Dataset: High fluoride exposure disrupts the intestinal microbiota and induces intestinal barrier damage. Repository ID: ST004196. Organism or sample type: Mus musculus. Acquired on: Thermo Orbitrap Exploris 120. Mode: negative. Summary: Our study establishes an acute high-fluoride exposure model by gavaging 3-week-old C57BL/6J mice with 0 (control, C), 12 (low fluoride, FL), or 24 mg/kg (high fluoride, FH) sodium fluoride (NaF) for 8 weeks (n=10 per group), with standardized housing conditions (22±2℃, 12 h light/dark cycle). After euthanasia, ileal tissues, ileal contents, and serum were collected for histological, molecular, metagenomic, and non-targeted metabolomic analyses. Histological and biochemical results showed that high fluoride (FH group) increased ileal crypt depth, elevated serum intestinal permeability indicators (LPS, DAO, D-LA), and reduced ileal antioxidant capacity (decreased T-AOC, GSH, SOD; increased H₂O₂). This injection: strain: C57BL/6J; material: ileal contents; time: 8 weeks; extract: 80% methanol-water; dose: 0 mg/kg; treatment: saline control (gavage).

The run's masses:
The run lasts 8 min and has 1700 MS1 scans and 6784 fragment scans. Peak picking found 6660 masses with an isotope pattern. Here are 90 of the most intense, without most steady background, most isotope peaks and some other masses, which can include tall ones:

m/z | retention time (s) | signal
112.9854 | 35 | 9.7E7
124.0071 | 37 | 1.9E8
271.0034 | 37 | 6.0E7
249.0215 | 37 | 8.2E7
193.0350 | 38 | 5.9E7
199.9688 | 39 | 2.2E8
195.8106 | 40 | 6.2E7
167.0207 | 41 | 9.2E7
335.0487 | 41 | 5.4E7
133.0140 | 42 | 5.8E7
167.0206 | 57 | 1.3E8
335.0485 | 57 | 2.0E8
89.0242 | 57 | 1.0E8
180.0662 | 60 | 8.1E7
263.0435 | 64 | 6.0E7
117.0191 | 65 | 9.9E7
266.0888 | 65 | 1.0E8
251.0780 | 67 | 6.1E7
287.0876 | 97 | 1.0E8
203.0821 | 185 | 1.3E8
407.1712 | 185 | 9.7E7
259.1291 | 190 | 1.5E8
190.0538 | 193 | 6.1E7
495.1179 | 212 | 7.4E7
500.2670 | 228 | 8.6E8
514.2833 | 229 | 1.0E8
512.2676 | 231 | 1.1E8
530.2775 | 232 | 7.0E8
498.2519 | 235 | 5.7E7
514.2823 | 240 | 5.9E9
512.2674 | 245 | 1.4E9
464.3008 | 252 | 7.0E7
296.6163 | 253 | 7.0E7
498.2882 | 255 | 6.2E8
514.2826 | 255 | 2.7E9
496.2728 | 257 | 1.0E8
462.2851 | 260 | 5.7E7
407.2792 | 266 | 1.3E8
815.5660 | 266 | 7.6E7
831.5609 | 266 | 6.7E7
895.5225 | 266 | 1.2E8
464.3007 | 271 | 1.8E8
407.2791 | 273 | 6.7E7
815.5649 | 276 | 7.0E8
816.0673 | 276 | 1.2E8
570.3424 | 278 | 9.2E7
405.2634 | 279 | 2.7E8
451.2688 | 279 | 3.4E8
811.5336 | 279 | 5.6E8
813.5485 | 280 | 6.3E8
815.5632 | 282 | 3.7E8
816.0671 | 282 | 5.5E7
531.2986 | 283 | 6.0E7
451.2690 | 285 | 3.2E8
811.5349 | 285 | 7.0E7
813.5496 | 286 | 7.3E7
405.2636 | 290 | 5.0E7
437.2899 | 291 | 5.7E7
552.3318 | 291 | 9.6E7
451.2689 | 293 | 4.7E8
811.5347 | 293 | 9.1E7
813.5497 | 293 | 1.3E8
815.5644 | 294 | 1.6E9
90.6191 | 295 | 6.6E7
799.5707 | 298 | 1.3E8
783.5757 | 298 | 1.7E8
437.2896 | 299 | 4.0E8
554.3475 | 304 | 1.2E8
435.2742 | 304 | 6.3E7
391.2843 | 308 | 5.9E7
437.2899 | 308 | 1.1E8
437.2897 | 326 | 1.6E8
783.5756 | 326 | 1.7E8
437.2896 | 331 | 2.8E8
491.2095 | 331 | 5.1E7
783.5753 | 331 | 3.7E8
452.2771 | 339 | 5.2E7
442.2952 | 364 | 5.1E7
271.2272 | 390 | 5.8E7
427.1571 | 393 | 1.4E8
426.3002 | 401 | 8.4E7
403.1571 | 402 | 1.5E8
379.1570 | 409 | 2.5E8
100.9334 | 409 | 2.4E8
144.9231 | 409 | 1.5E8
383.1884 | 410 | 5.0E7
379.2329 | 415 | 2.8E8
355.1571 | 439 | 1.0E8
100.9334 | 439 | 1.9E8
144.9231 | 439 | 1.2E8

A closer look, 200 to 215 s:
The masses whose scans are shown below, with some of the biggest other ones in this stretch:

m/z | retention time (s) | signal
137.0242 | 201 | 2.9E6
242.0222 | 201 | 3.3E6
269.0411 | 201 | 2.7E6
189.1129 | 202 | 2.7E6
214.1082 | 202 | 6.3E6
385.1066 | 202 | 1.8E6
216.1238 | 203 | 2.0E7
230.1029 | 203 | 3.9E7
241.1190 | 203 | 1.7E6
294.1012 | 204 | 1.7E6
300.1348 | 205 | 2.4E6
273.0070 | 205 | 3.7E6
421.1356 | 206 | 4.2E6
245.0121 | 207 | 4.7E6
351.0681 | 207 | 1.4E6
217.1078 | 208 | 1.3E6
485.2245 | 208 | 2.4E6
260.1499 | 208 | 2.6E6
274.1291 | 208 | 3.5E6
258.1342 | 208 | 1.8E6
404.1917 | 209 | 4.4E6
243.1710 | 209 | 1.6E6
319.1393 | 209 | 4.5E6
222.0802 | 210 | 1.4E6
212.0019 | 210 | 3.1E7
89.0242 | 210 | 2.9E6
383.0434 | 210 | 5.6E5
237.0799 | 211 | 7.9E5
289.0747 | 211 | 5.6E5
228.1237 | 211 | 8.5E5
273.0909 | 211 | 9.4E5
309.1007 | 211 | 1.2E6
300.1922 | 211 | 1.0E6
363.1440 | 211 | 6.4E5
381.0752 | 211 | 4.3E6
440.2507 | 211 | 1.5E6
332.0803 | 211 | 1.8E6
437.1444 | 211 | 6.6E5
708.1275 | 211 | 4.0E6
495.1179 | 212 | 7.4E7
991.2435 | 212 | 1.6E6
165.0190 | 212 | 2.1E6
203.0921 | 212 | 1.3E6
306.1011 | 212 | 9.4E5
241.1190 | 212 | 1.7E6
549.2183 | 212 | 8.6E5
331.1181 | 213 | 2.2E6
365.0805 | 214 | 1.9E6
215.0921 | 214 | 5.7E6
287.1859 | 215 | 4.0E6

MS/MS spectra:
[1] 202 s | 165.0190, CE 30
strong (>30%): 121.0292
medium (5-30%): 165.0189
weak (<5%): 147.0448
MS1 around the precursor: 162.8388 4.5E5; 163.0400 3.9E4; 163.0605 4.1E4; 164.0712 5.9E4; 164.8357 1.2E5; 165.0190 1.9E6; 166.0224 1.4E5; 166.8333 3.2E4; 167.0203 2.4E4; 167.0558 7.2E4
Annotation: Likely formula C8H6O4 ([M-H]-, ion C8H5O4-).
Peak formulas, by exact mass: 165.0189: C8H5O4- precursor; 121.0292: C7H5O2-

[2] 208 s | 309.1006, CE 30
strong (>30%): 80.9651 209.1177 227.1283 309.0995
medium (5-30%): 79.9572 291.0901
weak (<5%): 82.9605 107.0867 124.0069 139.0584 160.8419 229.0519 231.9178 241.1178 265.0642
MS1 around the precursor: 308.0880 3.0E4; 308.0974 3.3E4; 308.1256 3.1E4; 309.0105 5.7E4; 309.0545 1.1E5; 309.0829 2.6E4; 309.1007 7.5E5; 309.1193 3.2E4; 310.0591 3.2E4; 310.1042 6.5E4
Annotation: Ion formula C12H21O7S-; adduct and structure open.
Peak formulas, by exact mass: 309.0995: C12H21O7S- precursor; 291.0901: C12H19O6S-; 227.1283: C12H19O4-; 209.1177: C12H17O3-; 139.0584: C8H11S-; 80.9651: HO3S-

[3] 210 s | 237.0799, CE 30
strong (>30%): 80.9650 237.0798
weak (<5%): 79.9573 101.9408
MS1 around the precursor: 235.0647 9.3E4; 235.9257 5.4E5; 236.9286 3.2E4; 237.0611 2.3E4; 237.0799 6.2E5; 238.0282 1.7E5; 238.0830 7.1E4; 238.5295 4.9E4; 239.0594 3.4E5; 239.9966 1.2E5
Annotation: Likely formula C9H18O5S ([M-H]-, ion C9H17O5S-).
Possible structures for C9H18O5S [M-H]- (probability): 0.05 CCCCCCOC(=O)CCS(=O)(=O)O (in silico); 0.04 1-hydroxy-3-oxononane-1-sulfonic acid, CCCCCCC(=O)CC(O)S(=O)(=O)O; 0.03 CCCCCCC(CC(=O)O)S(=O)(=O)O (in silico); 0.88 none of these
Peak formulas, by exact mass: 237.0798: C9H17O5S- precursor; 80.9650: HO3S-

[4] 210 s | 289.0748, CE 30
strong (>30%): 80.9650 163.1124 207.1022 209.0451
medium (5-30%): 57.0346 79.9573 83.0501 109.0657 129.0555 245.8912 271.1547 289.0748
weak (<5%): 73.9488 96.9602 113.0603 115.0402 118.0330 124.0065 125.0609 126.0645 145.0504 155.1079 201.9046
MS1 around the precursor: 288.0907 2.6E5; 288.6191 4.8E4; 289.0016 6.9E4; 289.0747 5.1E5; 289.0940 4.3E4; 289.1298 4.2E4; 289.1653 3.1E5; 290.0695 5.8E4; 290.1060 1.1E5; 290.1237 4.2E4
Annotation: Ion formula probably C12H17O6S-. The spectrum may be mixed.
Peak formulas, by exact mass: 289.0748: C12H17O6S- precursor; 209.0451: C10H9O5-; 207.1022: C12H15O3-; 163.1124: C11H15O-; 145.0504: C6H9O4-; 129.0555: C6H9O3-; 125.0609: C7H9O2-; 115.0402: C5H7O3-; 109.0657: C7H9O-; 96.9602: HO4S-; 83.0501: C5H7O-; 80.9650: HO3S-; 57.0346: C3H5O-

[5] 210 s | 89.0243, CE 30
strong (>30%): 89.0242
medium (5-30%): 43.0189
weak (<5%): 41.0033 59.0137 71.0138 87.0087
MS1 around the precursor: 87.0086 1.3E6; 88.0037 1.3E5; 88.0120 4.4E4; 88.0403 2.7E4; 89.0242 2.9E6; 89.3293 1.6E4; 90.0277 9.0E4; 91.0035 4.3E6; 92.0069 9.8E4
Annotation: Ion formula C3H5O3-; adduct and structure open.
Peak formulas, by exact mass: 89.0242: C3H5O3- precursor; 71.0138: C3H3O2-; 59.0137: C2H3O2-; 43.0189: C2H3O-; 41.0033: C2HO-

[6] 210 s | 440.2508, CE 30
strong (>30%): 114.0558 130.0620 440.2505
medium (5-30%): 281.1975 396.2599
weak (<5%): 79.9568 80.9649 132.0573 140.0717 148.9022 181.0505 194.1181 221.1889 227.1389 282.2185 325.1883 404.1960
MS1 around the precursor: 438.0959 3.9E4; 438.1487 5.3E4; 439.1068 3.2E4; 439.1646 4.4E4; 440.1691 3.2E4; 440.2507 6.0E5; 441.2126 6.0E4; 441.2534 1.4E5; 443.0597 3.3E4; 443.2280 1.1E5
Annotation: Likely formula C20H35N5O6 ([M-H]-, ion C20H34N5O6-). Likely class: Polypeptides.
Peak formulas, by exact mass: 440.2505: C20H34N5O6- precursor; 396.2599: C19H34N5O4-; 281.1975: C14H25N4O2-; 130.0620: C4H8N3O2-; 114.0558: C5H8NO2-

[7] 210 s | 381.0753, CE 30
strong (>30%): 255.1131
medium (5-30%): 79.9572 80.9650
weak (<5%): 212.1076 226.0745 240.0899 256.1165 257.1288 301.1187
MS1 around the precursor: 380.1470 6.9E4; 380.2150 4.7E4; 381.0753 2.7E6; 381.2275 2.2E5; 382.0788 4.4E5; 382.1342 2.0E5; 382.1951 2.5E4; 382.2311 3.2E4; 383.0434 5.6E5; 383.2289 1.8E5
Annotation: Best formula C16H18N2O7S as [M-H]-; not identified further.
Peak formulas, by exact mass: 255.1131: C15H15N2O2-; 212.1076: C14H14NO-; 80.9650: HO3S-

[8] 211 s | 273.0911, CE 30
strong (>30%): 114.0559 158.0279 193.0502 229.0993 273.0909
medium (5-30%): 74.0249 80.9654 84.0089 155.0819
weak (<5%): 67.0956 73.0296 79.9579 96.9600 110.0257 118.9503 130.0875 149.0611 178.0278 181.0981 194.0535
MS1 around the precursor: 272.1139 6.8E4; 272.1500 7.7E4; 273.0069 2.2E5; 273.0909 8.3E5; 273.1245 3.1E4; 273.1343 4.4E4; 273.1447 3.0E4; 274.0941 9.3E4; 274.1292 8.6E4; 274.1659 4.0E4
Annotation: Ion formula probably C11H17N2O4S-.
Peak formulas, by exact mass: 273.0909: C11H17N2O4S- precursor; 193.0502: C10H9O4-; 158.0279: C6H8NO2S-; 155.0819: C7H11N2O2-; 149.0611: C9H9O2-; 130.0875: C6H12NO2-; 114.0559: C5H8NO2-; 96.9600: HO4S-; 84.0089: C3H2NO2-; 80.9654: HO3S-; 74.0249: C2H4NO2-

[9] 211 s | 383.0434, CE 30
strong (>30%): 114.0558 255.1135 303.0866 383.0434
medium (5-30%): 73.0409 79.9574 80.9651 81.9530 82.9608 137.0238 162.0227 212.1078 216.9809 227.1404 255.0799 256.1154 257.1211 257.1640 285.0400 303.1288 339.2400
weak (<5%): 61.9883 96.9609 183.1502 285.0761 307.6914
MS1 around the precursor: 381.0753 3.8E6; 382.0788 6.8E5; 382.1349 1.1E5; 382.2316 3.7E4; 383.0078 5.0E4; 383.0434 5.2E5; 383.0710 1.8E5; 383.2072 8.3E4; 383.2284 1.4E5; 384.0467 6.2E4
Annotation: Ion formula probably C16H15O9S-.

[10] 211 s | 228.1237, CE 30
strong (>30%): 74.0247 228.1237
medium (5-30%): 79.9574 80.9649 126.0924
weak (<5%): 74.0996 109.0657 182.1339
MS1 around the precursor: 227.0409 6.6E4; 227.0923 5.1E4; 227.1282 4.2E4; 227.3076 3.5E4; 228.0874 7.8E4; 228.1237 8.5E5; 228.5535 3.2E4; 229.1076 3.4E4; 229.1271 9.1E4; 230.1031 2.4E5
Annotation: Likely formula C11H19NO4 ([M-H]-, ion C11H18NO4-).
Possible structures for C11H19NO4 [M-H]- (probability): 0.15 CC1(C)CC(C(=O)NCC(=O)O)C(C)(C)O1 (in silico); 0.85 none of these
Peak formulas, by exact mass: 228.1237: C11H18NO4- precursor; 126.0924: C7H12NO-; 109.0657: C7H9O-; 74.0247: C2H4NO2-

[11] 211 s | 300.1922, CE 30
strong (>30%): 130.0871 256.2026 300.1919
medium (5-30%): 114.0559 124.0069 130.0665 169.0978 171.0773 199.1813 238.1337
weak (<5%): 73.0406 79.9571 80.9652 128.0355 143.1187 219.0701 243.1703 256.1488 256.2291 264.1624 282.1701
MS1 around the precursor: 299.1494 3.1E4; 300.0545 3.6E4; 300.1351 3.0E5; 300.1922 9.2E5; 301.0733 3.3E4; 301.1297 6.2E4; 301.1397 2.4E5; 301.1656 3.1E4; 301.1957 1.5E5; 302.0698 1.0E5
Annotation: Ion formula C14H26N3O4-; adduct and structure open.
Peak formulas, by exact mass: 300.1919: C14H26N3O4- precursor; 256.2026: C13H26N3O2-; 199.1813: C11H23N2O-; 171.0773: C7H11N2O3-; 169.0978: C8H13N2O2-; 143.1187: C7H15N2O-; 130.0871: C6H12NO2-; 130.0665: C9H8N-; 128.0355: C5H6NO3-; 114.0559: C5H8NO2-; 73.0406: C2H5N2O-

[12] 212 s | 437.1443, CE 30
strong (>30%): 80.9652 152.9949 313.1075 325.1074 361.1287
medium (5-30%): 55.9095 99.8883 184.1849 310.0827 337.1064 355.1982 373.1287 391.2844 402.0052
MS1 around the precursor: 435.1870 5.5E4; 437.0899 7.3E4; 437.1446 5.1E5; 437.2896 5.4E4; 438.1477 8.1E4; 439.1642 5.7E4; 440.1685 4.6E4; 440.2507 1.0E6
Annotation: Ion formula C21H25O10-; adduct and structure open.
Peak formulas, by exact mass: 373.1287: C20H21O7-; 361.1287: C19H21O7-; 325.1074: C19H17O5-; 313.1075: C18H17O5-

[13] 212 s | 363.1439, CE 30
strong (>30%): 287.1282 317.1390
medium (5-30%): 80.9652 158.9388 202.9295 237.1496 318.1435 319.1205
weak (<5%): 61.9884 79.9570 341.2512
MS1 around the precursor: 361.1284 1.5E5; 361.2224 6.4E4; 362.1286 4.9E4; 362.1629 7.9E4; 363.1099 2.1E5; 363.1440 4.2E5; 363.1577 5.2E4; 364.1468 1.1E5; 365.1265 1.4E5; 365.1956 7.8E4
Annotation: Ion formula C19H23O7-; adduct and structure open.
Peak formulas, by exact mass: 317.1390: C18H21O5-; 287.1282: C17H19O4-

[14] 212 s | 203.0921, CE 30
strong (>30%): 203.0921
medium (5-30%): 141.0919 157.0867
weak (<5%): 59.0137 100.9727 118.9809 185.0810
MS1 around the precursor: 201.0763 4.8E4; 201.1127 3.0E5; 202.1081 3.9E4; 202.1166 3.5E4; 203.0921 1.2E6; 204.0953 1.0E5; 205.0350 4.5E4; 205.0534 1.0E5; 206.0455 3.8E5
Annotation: Ion formula C9H15O5-; adduct and structure open.
Peak formulas, by exact mass: 203.0921: C9H15O5- precursor; 185.0810: C9H13O4-; 157.0867: C8H13O3-; 141.0919: C8H13O2-; 59.0137: C2H3O2-

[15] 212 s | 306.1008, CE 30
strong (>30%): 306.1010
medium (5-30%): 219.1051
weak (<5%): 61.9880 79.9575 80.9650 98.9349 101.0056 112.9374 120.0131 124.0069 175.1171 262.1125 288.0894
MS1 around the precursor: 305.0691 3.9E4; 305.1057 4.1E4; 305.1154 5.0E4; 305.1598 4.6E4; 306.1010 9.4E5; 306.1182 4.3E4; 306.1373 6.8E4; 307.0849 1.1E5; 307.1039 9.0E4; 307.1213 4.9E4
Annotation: Ion formula C12H20NO6S-; adduct and structure open.
Peak formulas, by exact mass: 306.1010: C12H20NO6S- precursor; 219.1051: C10H19O3S-; 124.0069: C2H6NO3S-; 120.0131: C3H6NO2S-; 101.0056: C4H5OS-; 80.9650: HO3S-

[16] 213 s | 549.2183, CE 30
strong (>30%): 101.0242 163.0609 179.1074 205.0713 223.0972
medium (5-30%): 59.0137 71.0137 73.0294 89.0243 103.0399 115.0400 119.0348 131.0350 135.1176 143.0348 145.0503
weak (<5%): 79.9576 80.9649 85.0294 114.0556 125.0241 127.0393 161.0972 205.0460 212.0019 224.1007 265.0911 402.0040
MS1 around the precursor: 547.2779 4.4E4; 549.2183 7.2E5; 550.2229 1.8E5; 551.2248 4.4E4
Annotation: Ion formula C24H37O14-; adduct and structure open.
Peak formulas, by exact mass: 223.0972: C12H15O4-; 205.0713: C8H13O6-; 179.1074: C11H15O2-; 163.0609: C6H11O5-; 145.0503: C6H9O4-; 143.0348: C6H7O4-; 135.1176: C10H15-; 131.0350: C5H7O4-; 119.0348: C4H7O4-; 115.0400: C5H7O3-; 103.0399: C4H7O3-; 101.0242: C4H5O3-; 89.0243: C3H5O3-; 73.0294: C3H5O2-; 71.0137: C3H3O2-; 59.0137: C2H3O2-

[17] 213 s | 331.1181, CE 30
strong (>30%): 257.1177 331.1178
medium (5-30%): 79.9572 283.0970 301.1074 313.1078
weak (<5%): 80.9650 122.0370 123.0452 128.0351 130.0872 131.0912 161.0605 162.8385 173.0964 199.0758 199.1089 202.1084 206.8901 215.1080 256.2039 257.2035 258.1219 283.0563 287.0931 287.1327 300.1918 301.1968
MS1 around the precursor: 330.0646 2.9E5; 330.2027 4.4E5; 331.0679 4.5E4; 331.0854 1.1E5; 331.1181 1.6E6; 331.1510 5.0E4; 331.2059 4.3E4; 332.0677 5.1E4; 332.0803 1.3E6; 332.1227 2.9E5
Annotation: Likely formula C18H20O6 ([M-H]-, ion C18H19O6-).
Peak formulas, by exact mass: 331.1178: C18H19O6- precursor; 313.1078: C18H17O5-; 301.1074: C17H17O5-; 283.0970: C17H15O4-; 257.1177: C16H17O3-

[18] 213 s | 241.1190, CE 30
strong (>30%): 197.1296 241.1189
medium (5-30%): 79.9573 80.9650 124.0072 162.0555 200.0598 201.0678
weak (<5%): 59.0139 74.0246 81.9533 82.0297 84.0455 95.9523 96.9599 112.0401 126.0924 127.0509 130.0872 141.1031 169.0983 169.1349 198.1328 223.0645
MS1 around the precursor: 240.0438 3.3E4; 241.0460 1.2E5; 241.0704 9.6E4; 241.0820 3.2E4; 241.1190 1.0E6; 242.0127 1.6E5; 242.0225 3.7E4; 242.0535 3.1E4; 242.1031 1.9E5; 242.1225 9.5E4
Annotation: Likely formula C11H18N2O4 ([M-H]-, ion C11H17N2O4-).
Possible structures for C11H18N2O4 [M-H]- (probability): 0.41 Pyroglutamylleucine, CC(C)CC(NC(=O)C1CCC(=O)N1)C(=O)O; 0.28 PyroglutamylIsoleucine, CCC(C)C(NC(=O)C1CCC(=O)N1)C(=O)O; 0.05 2-[(5-oxopyrrolidine-2-carbonyl)amino]hexanoic acid, CCCCC(NC(=O)C1CCC(=O)N1)C(=O)O; 0.26 none of these
Peak formulas, by exact mass: 241.1189: C11H17N2O4- precursor; 197.1296: C10H17N2O2-; 162.0555: C9H8NO2-; 141.1031: C7H13N2O-; 130.0872: C6H12NO2-

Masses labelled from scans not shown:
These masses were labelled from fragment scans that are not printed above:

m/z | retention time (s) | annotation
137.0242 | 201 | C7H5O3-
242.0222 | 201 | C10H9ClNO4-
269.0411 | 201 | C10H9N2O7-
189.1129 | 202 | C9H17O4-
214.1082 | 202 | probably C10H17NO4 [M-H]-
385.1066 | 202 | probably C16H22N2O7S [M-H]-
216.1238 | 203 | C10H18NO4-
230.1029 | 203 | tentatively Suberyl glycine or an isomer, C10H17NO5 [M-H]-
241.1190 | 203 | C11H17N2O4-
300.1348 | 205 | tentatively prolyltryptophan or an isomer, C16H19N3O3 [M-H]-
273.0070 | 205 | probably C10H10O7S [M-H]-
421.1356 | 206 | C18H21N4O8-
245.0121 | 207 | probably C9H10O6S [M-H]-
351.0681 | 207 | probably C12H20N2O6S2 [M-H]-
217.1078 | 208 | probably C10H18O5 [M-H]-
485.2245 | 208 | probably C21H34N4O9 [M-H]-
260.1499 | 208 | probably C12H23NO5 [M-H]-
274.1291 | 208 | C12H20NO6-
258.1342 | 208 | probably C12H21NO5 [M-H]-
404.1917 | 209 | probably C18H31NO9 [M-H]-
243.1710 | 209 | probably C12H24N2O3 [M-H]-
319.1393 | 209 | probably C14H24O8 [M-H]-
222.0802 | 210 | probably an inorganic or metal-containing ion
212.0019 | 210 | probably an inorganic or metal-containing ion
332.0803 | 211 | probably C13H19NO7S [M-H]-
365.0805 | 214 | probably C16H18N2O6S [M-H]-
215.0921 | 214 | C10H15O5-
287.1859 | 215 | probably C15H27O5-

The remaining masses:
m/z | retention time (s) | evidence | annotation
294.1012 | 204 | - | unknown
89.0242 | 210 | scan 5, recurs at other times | C3H5O3- (perhaps background, or a peak's tail)
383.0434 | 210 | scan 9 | tentatively C16H15O9S-
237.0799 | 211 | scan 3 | probably C9H18O5S [M-H]-
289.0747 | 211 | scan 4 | tentatively C12H17O6S- (the spectrum may be mixed)
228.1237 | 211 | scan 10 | probably C11H19NO4 [M-H]-
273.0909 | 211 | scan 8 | tentatively C11H17N2O4S-
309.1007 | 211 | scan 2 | C12H21O7S-
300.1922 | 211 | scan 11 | C14H26N3O4-
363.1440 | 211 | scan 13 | C19H23O7-
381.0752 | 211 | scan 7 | probably C16H18N2O7S [M-H]-
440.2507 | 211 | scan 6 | probably C20H35N5O6 [M-H]-
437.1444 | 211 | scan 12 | C21H25O10-
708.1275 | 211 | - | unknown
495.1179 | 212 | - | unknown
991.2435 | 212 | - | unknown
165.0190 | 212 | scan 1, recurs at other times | probably C8H6O4 [M-H]- (perhaps background, or a peak's tail)
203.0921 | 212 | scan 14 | C9H15O5-
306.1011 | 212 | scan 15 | C12H20NO6S-
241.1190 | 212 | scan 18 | probably C11H18N2O4 [M-H]-
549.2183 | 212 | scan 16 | C24H37O14-
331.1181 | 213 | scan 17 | probably C18H20O6 [M-H]-